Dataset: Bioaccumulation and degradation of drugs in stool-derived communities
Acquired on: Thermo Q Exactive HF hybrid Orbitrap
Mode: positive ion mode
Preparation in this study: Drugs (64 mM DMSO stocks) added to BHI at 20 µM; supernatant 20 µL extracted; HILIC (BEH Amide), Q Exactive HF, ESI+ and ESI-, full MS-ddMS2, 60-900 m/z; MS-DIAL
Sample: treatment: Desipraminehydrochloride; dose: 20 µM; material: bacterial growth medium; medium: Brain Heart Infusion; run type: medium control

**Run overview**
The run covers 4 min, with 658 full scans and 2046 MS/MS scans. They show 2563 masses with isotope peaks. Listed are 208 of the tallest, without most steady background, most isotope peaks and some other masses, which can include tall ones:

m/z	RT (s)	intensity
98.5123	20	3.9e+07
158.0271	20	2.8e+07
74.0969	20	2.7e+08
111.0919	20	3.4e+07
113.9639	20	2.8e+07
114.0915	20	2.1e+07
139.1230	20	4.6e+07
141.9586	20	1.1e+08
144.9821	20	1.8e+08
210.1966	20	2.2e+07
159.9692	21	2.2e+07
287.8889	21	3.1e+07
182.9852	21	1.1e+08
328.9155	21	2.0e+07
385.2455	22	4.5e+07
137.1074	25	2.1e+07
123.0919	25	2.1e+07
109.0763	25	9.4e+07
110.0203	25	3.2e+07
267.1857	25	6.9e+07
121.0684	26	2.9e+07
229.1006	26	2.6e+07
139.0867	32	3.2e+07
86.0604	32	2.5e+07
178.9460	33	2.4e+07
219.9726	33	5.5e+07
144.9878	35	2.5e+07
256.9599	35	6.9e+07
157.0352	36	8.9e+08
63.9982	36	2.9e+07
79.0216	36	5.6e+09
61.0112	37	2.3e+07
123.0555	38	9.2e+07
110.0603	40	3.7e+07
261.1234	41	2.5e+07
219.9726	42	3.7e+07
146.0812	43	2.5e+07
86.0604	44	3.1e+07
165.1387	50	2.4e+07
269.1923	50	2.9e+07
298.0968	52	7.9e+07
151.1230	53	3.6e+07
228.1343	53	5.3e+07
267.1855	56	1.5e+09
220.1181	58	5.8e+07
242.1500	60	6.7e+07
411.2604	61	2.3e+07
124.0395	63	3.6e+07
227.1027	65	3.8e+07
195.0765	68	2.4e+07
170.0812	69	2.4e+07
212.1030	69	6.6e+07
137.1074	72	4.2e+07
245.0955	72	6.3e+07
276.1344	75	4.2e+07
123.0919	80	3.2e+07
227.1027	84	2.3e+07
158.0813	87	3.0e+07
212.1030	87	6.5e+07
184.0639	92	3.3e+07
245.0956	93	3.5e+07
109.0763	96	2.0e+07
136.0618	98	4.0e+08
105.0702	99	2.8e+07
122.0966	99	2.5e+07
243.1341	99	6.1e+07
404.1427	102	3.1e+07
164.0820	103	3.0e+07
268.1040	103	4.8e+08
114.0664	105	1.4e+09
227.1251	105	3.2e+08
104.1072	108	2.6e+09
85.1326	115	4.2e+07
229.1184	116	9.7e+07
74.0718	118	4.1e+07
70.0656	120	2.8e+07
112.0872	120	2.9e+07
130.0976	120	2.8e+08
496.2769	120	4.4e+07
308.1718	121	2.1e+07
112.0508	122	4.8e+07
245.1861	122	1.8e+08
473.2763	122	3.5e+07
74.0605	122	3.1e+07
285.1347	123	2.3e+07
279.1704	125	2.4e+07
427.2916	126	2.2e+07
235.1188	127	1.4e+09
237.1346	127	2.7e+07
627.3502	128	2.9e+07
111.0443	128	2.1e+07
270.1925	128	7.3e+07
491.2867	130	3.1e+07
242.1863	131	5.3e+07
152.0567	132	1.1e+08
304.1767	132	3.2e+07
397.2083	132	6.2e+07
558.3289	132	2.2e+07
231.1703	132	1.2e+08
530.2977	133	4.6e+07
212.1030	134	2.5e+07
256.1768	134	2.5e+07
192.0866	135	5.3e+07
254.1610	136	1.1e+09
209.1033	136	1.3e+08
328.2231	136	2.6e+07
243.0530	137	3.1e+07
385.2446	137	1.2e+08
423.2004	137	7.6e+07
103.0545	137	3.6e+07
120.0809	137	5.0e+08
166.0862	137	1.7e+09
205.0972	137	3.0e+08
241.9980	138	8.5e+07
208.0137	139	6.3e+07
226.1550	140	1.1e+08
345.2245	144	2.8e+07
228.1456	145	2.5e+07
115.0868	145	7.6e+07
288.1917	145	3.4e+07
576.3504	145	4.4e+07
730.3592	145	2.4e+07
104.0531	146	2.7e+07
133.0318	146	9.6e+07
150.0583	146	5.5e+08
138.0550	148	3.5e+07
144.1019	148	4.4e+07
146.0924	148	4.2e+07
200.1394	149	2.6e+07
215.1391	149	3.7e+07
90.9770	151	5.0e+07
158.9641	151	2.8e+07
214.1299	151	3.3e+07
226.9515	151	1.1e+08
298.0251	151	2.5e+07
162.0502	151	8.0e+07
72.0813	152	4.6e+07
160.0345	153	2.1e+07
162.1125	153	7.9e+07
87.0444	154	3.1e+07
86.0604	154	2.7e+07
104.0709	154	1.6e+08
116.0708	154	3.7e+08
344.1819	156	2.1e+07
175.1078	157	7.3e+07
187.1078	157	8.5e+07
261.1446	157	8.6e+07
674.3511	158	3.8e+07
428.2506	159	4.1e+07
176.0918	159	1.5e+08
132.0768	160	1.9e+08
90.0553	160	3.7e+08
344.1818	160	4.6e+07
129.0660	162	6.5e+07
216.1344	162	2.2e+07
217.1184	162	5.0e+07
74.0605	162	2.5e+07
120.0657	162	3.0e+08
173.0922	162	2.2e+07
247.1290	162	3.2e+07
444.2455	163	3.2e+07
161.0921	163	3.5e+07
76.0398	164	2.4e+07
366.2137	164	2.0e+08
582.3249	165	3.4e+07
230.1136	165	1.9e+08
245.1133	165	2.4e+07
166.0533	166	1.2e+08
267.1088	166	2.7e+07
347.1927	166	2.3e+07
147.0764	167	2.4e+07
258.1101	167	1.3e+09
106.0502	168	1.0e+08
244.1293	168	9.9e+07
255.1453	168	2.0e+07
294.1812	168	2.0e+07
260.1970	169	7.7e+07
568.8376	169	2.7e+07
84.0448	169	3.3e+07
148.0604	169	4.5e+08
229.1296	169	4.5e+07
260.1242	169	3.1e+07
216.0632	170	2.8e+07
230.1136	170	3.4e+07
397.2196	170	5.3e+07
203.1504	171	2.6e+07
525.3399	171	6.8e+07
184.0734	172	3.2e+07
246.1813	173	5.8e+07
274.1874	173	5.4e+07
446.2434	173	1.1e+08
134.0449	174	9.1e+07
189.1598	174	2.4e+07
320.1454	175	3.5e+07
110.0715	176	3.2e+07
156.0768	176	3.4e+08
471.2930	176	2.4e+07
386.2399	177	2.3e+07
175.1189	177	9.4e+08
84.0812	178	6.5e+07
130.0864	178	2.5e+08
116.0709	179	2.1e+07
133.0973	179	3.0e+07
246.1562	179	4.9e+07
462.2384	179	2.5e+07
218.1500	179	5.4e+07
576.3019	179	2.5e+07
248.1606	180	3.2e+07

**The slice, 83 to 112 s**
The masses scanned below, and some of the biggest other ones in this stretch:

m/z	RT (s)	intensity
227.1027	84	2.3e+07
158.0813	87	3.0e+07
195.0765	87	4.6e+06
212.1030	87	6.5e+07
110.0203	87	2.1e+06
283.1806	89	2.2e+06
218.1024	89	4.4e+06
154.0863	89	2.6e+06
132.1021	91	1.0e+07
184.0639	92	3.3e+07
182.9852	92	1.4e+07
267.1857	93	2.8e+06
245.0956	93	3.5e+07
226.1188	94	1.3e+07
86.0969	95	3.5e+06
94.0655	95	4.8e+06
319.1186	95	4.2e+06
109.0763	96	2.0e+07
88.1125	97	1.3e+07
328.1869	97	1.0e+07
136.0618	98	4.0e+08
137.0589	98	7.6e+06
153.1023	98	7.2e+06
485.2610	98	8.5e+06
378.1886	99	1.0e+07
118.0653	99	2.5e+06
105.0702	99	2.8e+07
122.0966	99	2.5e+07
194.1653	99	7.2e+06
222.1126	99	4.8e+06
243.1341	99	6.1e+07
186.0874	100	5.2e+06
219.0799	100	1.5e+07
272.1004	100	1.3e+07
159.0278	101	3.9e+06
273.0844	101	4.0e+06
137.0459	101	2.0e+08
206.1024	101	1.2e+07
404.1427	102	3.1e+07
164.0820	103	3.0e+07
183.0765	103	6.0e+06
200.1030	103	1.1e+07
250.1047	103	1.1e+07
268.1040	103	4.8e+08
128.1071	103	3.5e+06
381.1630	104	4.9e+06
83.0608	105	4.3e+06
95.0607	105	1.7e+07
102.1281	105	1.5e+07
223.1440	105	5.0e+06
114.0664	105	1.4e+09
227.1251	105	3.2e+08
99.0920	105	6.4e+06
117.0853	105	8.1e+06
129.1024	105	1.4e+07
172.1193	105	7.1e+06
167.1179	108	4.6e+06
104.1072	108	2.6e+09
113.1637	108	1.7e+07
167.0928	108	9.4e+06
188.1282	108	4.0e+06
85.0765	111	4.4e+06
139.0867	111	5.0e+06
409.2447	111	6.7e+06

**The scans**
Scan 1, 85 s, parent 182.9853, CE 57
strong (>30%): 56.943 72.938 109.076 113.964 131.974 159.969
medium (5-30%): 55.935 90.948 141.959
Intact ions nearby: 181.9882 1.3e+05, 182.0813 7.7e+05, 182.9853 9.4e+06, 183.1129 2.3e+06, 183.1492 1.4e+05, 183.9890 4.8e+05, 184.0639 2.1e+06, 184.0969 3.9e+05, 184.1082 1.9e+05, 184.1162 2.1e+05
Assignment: Reads as inorganic or metal-containing ion. (p = 0.80)

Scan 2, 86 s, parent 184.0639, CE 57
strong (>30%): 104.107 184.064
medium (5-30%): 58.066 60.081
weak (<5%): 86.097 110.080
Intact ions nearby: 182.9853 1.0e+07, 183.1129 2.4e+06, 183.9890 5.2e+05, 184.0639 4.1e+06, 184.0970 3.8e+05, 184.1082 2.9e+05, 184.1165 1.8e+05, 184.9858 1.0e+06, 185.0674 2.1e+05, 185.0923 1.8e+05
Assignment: [M+H]+ of C5H13NO4S, probably choline sulfate, C[N+](C)(C)CCOS(=O)(=O)[O-]. (p = 0.82). Likely class: Organic sulfuric acids and derivatives.
Fragment ions: m/z 58.066 C3H8N+ dimethyliminium | m/z 60.081 C3H10N+ protonated trimethylamine | m/z 86.097 C5H12N+ | m/z 104.107 C5H14NO+ choline | m/z 184.064 C5H14NO4S+ (precursor)
Candidates for C5H13NO4S [M+H]+, with the chance of each: choline sulfate, C[N+](C)(C)CCOS(=O)(=O)[O-], p=0.82 | something else, p=0.18

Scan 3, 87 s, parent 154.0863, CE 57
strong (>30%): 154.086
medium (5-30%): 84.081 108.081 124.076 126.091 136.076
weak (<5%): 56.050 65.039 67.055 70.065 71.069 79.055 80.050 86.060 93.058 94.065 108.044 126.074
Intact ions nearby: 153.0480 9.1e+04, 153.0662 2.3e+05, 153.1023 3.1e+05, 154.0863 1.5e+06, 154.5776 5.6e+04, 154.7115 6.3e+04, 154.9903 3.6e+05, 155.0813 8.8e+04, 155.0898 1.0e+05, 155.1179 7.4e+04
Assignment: Ion C8H12NO2+, likely [M+H]+ of C8H11NO2; structure open. (p = 0.71).
Fragment ions: m/z 56.050 C3H6N+ | m/z 65.039 C5H5+ | m/z 67.055 C5H7+ | m/z 70.065 C4H8N+ | m/z 79.055 C6H7+ | m/z 80.050 C5H6N+ | m/z 84.081 C5H10N+ | m/z 86.060 C4H8NO+ | m/z 94.065 C6H8N+ | m/z 108.044 C6H6NO+ | m/z 108.081 C7H10N+ | m/z 124.076 C7H10NO+ | m/z 126.091 C7H12NO+ | m/z 136.076 C8H10NO+ | m/z 154.086 C8H12NO2+ (precursor)

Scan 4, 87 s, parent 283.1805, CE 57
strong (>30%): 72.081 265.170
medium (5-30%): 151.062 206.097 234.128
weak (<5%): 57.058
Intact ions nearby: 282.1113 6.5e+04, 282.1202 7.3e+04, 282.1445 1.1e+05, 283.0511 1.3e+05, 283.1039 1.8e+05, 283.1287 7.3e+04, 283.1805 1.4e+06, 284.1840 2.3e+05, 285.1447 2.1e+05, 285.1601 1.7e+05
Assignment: C18H23N2O+ fits the precursor's mass; [M+H]+ of C18H22N2O. Structure not assigned.
Fragment ions: m/z 72.081 C4H10N+ | m/z 206.097 C15H12N+ | m/z 234.128 C17H16N+ | m/z 265.170 C18H21N2+

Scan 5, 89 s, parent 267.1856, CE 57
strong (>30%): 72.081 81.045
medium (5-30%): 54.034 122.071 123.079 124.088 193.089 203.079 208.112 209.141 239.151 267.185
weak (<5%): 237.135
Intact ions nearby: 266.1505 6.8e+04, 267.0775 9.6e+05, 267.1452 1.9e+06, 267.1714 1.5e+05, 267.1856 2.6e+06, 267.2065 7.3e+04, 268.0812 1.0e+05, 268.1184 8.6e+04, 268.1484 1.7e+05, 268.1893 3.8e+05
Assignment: [M+H]+ of C18H22N2; best candidate, uncertain: desipramine, CNCCCN1c2ccccc2CCc2ccccc21. (p = 0.65) Likely class: Benzazepines. The spectrum may be mixed.
Fragment ions: m/z 54.034 C3H4N+ | m/z 72.081 C4H10N+ | m/z 81.045 C4H5N2+ | m/z 208.112 C15H14N+ | m/z 267.185 C18H23N2+ (precursor)
Candidates for C18H22N2 [M+H]+, with the chance of each: desipramine, CNCCCN1c2ccccc2CCc2ccccc21, p=0.65 | Mezepine, CNCCCN1Cc2ccccc2Cc2ccccc21, p=0.07 | something else, p=0.28

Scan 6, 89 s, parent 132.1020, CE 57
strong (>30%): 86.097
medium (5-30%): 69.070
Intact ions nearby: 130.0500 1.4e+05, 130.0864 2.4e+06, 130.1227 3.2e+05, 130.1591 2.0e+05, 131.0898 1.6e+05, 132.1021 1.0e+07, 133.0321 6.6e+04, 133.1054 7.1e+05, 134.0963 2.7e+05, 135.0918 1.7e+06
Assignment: Ion C6H14NO2+, likely [M+H]+ of C6H13NO2; structure open. (p = 0.88). Likely class: Carboxylic acids and derivatives.
Fragment ions: m/z 69.070 C5H9+ | m/z 86.097 C5H12N+
Candidates for C6H13NO2 [M+H]+, with the chance of each: Leucine, CC(C)CC(N)C(=O)O, p=0.16 | Norleucine, CCCCC(N)C(=O)O, p=0.06 | Isoleucine, CCC(C)C(N)C(=O)O, p=0.03 | something else, p=0.75

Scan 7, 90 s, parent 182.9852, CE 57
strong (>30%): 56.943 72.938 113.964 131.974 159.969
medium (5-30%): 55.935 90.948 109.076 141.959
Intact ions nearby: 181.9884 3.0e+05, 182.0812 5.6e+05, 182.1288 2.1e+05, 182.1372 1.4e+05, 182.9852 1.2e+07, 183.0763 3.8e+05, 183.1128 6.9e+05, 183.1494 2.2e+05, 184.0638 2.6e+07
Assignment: Reads as inorganic or metal-containing ion. (p = 0.80)

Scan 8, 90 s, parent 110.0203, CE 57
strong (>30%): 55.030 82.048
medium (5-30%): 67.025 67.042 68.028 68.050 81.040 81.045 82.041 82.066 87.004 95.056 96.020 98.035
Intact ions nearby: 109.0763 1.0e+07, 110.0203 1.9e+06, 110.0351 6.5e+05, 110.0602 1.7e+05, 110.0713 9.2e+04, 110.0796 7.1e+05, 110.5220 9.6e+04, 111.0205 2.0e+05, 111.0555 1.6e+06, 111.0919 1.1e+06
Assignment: Reads as inorganic or metal-containing ion. A better scan would help confirm this. (p = 0.90)

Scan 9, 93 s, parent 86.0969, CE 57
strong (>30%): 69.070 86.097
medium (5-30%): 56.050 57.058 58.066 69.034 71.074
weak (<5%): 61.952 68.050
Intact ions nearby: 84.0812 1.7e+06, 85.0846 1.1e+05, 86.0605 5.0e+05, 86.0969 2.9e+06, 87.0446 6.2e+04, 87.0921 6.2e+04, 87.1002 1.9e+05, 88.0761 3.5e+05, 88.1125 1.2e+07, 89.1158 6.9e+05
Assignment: Precursor loses NH3 to 69.070, C2H4 to 58.066. Small ions: 69.070 C5H9+, 58.066 C3H8N+, 56.050 C3H6N+. No confident formula. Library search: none.

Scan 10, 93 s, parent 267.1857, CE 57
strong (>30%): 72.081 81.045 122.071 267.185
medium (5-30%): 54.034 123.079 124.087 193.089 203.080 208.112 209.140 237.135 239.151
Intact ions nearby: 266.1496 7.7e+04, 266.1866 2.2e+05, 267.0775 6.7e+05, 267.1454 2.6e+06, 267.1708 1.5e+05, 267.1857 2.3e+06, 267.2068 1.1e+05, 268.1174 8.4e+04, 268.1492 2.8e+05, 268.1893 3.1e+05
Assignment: [M+H]+ of C18H22N2; best candidate, uncertain: desipramine, CNCCCN1c2ccccc2CCc2ccccc21. (p = 0.65) Likely class: Benzazepines. The spectrum may be mixed.
Fragment ions: m/z 54.034 C3H4N+ | m/z 72.081 C4H10N+ | m/z 81.045 C4H5N2+ | m/z 208.112 C15H14N+ | m/z 267.185 C18H23N2+ (precursor)
Candidates for C18H22N2 [M+H]+, with the chance of each: desipramine, CNCCCN1c2ccccc2CCc2ccccc21, p=0.65 | Mezepine, CNCCCN1Cc2ccccc2Cc2ccccc21, p=0.07 | something else, p=0.28

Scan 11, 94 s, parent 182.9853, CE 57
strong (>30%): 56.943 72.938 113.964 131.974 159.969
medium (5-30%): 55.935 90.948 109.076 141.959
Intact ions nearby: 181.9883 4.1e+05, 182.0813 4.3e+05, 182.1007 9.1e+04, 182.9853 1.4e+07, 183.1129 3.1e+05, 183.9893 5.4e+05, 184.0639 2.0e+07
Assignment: Reads as inorganic or metal-containing ion. (p = 0.80)

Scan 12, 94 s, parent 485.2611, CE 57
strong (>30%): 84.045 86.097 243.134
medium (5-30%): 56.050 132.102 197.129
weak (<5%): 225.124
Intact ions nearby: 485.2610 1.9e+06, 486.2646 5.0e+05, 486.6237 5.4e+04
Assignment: Tentative composition C22H37N4O8+. (p = 0.90). Likely class: Carboxylic acids and derivatives.
Fragment ions: m/z 56.050 C3H6N+ | m/z 84.045 C4H6NO+ | m/z 86.097 C5H12N+ | m/z 132.102 C6H14NO2+ | m/z 197.129 C10H17N2O2+ | m/z 225.124 C11H17N2O3+ | m/z 243.134 C11H19N2O4+

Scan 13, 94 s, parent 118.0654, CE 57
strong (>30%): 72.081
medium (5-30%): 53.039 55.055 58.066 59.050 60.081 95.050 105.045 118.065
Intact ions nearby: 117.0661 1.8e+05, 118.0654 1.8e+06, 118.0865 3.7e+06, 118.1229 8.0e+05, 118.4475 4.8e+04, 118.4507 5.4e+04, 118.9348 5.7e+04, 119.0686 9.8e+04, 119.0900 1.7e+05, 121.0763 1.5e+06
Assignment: Ion formula C8H8N+; adduct and structure open. A better scan would help confirm this. Some main peaks are unassigned, so the spectrum may be mixed. The spectrum may be mixed.

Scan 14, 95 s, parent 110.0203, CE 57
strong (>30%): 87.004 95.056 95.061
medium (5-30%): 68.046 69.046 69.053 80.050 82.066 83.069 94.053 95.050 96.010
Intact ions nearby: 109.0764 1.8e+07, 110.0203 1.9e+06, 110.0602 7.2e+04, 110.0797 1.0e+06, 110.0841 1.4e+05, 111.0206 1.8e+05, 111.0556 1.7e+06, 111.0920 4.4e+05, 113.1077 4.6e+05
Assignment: Reads as inorganic or metal-containing ion. A better scan would help confirm this. (p = 0.90)

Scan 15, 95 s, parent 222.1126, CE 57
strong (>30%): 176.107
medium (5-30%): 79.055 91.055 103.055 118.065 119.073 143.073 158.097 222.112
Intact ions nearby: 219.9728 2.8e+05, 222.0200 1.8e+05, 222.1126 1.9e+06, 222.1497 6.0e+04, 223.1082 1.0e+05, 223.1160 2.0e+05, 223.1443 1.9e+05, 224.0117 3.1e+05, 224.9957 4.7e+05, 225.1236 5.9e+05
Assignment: [M+H]+ of C12H15NO3; best candidate, uncertain: 2-(2-oxopropylamino)-3-phenylpropanoic acid, CC(=O)CNC(Cc1ccccc1)C(=O)O. (p = 0.65). Likely class: Carboxylic acids and derivatives.
Fragment ions: m/z 79.055 C6H7+ | m/z 91.055 C7H7+ | m/z 103.055 C8H7+ | m/z 118.065 C8H8N+ | m/z 119.073 C8H9N+• | m/z 158.097 C11H12N+ | m/z 176.107 C11H14NO+ | m/z 222.112 C12H16NO3+ (precursor)
Candidates for C12H15NO3 [M+H]+, with the chance of each: 2-(2-oxopropylamino)-3-phenylpropanoic acid, CC(=O)CNC(Cc1ccccc1)C(=O)O, p=0.65 | something else, p=0.35

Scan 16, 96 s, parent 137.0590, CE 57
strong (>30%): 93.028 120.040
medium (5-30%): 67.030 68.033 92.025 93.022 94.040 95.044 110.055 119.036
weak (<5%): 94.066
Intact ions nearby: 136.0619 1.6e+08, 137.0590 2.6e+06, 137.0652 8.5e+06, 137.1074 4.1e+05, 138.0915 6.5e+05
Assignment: Small ions: 94.040 C4H4N3+, 92.025 C4H2N3+. No confident formula. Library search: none. The spectrum may be mixed.

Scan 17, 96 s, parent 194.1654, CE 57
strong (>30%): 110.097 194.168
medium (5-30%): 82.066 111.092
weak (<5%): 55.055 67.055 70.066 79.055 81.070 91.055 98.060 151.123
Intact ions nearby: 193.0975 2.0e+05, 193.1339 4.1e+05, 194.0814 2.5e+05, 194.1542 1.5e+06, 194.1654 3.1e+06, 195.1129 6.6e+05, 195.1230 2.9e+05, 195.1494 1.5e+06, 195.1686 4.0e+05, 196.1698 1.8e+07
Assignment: Formula candidates: C11H20N3+ 0.79. Top candidate: [M+H]+ of C11H19N3. Under C11H20N3+: fragments: 151.123 C9H15N2+, 111.092 C6H11N2+, 110.097 C7H12N+, 91.055 C7H7+, 82.066 C5H8N+, 81.070 C6H9+, 79.055 C6H7+, 70.066 C4H8N+, 67.055 C5H7+, 55.055 C4H7+. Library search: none.

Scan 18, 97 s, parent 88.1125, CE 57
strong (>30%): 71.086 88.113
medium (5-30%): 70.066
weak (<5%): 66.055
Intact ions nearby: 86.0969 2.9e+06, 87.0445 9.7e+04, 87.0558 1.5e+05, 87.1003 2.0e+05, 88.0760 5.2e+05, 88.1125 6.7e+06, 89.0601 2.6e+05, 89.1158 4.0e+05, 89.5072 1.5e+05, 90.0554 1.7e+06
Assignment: Tentative composition C5H14N+. (p = 0.77). Likely class: Organonitrogen compounds.
Fragment ions: m/z 71.086 C5H11+ | m/z 88.113 C5H14N+ (precursor)

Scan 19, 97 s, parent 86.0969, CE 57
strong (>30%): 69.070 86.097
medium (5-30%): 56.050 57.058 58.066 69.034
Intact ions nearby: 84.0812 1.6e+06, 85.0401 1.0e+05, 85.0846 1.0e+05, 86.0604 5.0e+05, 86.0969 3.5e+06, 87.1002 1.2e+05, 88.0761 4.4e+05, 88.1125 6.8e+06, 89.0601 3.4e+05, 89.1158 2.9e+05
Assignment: Ion C5H12N+, likely [M+H]+ of C5H11N; structure open. (p = 0.86).
Fragment ions: m/z 56.050 C3H6N+ | m/z 58.066 C3H8N+ | m/z 69.070 C5H9+ | m/z 86.097 C5H12N+ (precursor)
Candidates for C5H11N [M+H]+, with the chance of each: Piperidine, C1CCNCC1, p=0.39 | 3-methylbutan-1-imine, CC(C)CC=N, p=0.10 | 2-methylbutan-1-imine, CCC(C)C=N, p=0.04 | something else, p=0.47

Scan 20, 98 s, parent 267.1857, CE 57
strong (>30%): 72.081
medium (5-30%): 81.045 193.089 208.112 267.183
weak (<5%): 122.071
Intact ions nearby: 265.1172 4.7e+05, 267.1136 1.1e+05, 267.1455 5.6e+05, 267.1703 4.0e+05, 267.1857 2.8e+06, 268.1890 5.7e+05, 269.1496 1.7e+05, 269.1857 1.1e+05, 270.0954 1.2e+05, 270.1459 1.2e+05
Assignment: [M+H]+ of C18H22N2, probably desipramine, CNCCCN1c2ccccc2CCc2ccccc21. (p = 0.85). Likely class: Benzazepines.
Fragment ions: m/z 72.081 C4H10N+ (piece *CCCNC) | m/z 81.045 C4H5N2+ | m/z 208.112 C15H14N+ (piece *CN1c2ccccc2CCc2ccccc21) | m/z 267.183 C18H23N2+ (precursor)
Candidates for C18H22N2 [M+H]+, with the chance of each: desipramine, CNCCCN1c2ccccc2CCc2ccccc21, p=0.85 | something else, p=0.15

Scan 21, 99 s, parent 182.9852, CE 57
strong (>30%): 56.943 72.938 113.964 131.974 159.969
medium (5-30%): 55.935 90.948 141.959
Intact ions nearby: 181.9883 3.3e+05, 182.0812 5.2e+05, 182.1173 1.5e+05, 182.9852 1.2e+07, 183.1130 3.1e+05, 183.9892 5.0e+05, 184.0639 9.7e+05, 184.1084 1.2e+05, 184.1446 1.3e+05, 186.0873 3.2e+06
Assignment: Reads as inorganic or metal-containing ion. (p = 0.80)

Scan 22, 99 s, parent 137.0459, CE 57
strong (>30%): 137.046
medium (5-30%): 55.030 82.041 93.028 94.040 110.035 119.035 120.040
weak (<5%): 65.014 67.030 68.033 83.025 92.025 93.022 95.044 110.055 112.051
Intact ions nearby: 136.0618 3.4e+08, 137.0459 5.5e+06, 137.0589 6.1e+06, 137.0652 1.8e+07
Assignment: Ion C5H5N4O+, likely [M+H]+ of C5H4N4O; structure open. (p = 0.92) The spectrum may be mixed.
Fragment ions: m/z 55.030 C2H3N2+ | m/z 65.014 C3HN2+ | m/z 67.030 C3H3N2+ | m/z 82.041 C3H4N3+ | m/z 83.025 C3H3N2O+ | m/z 92.025 C4H2N3+ | m/z 94.040 C4H4N3+ | m/z 110.035 C4H4N3O+ | m/z 119.035 C5H3N4+ | m/z 137.046 C5H5N4O+ (precursor)
Candidates for C5H4N4O [M+H]+, with the chance of each: Hypoxanthine, Oc1ncnc2nc[nH]c12, p=0.09 | Allopurinol, Oc1ncnc2n[nH]cc12, p=0.05 | something else, p=0.86

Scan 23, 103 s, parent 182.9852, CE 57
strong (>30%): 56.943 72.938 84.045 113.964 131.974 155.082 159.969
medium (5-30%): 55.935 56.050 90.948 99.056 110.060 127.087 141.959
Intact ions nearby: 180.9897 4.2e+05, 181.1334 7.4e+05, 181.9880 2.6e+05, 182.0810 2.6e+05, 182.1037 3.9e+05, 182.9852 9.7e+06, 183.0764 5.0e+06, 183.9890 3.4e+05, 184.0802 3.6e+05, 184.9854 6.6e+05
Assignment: Reads as inorganic or metal-containing ion. (p = 0.80)

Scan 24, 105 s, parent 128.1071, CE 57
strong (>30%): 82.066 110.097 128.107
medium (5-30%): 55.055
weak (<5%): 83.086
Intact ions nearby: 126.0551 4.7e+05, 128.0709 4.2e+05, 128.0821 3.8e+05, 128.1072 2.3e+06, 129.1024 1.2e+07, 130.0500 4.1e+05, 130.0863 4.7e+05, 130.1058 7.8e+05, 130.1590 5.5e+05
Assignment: Ion C7H14NO+, likely [M+H]+ of C7H13NO; structure open. (p = 0.81).
Fragment ions: m/z 55.055 C4H7+ | m/z 82.066 C5H8N+ | m/z 83.086 C6H11+ | m/z 110.097 C7H12N+ | m/z 128.107 C7H14NO+ (precursor)

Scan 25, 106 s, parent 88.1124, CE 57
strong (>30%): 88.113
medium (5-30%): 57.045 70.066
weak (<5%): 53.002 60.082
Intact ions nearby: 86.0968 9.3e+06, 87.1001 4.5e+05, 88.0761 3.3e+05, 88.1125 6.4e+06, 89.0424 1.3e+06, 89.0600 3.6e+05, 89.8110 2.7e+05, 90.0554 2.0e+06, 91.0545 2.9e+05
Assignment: Ion formula C5H14N+; adduct and structure open. A better scan would help confirm this.

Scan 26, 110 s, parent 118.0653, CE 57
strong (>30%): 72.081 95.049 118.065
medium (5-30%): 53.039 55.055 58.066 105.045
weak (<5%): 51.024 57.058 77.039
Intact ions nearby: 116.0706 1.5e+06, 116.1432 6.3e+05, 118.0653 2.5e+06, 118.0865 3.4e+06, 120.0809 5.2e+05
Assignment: Ion formula C8H8N+; adduct and structure open. A better scan would help confirm this. Some main peaks are unassigned, so the spectrum may be mixed. The spectrum may be mixed.

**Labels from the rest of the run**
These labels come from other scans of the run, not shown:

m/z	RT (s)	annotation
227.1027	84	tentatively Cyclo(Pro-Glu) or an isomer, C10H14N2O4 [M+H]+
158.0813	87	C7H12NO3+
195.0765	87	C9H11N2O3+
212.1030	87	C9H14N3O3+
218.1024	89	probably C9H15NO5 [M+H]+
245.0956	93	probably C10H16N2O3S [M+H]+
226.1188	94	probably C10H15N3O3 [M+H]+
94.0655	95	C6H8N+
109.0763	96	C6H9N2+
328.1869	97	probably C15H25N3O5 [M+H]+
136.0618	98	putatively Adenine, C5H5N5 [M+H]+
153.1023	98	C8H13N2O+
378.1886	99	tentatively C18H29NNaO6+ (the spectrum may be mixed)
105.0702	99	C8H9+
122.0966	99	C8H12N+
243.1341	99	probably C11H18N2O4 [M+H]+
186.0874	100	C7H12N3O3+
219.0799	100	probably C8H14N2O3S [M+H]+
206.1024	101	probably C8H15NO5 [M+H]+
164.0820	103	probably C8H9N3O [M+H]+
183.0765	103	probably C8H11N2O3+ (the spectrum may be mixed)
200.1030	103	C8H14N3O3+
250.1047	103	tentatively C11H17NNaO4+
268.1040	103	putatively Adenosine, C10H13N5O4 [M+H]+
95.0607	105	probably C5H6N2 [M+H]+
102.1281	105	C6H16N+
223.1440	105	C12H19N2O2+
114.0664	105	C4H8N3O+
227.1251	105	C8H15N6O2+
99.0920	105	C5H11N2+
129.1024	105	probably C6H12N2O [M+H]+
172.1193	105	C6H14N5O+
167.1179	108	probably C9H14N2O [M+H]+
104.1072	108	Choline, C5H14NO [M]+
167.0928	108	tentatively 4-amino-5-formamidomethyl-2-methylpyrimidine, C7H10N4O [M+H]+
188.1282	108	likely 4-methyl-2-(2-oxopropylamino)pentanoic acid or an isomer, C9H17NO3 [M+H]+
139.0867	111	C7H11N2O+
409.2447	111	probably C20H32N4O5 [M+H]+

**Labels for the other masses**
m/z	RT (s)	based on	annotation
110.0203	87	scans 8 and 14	probably an inorganic or metal-containing ion
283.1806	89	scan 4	probably C18H22N2O [M+H]+
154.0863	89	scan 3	probably C8H11NO2 [M+H]+
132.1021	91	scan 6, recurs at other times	probably C6H13NO2 [M+H]+ (perhaps background, or a peak's tail)
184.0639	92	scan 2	likely choline sulfate, C5H13NO4S [M+H]+
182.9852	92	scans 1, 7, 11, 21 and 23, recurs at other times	probably an inorganic or metal-containing ion (perhaps background, or a peak's tail)
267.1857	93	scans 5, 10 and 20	likely desipramine, C18H22N2 [M+H]+
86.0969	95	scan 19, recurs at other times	probably C5H11N [M+H]+ (perhaps background, or a peak's tail)
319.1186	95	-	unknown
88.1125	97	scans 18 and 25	tentatively C5H14N+
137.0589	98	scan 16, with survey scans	probably an isotope peak of 136.0618
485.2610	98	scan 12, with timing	probably [2M+H]+ of the molecule that gives 243.1341 (C11H18N2O4)
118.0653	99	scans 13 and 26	probably C8H8N+ (the spectrum may be mixed)
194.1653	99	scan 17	unknown
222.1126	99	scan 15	tentatively 2-(2-oxopropylamino)-3-phenylpropanoic acid, C12H15NO3 [M+H]+
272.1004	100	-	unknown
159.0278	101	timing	probably [M+Na]+ of the molecule that gives 137.0459 (C5H4N4O)
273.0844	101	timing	probably [2M+H]+ of the molecule that gives 137.0459 (C5H4N4O)
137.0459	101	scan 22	probably C5H4N4O [M+H]+ (the spectrum may be mixed)
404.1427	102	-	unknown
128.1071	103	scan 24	probably C7H13NO [M+H]+
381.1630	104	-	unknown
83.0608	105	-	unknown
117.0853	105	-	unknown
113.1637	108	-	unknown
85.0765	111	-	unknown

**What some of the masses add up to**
- At 99 s, 2 masses probably come from one molecule, C11H18N2O4: 243.1341 [M+H]+ and 485.2610 [2M+H]+.
- At 101 s, 3 masses probably come from one molecule, C5H4N4O: 137.0459 [M+H]+, 159.0278 [M+Na]+ and 273.0844 [2M+H]+.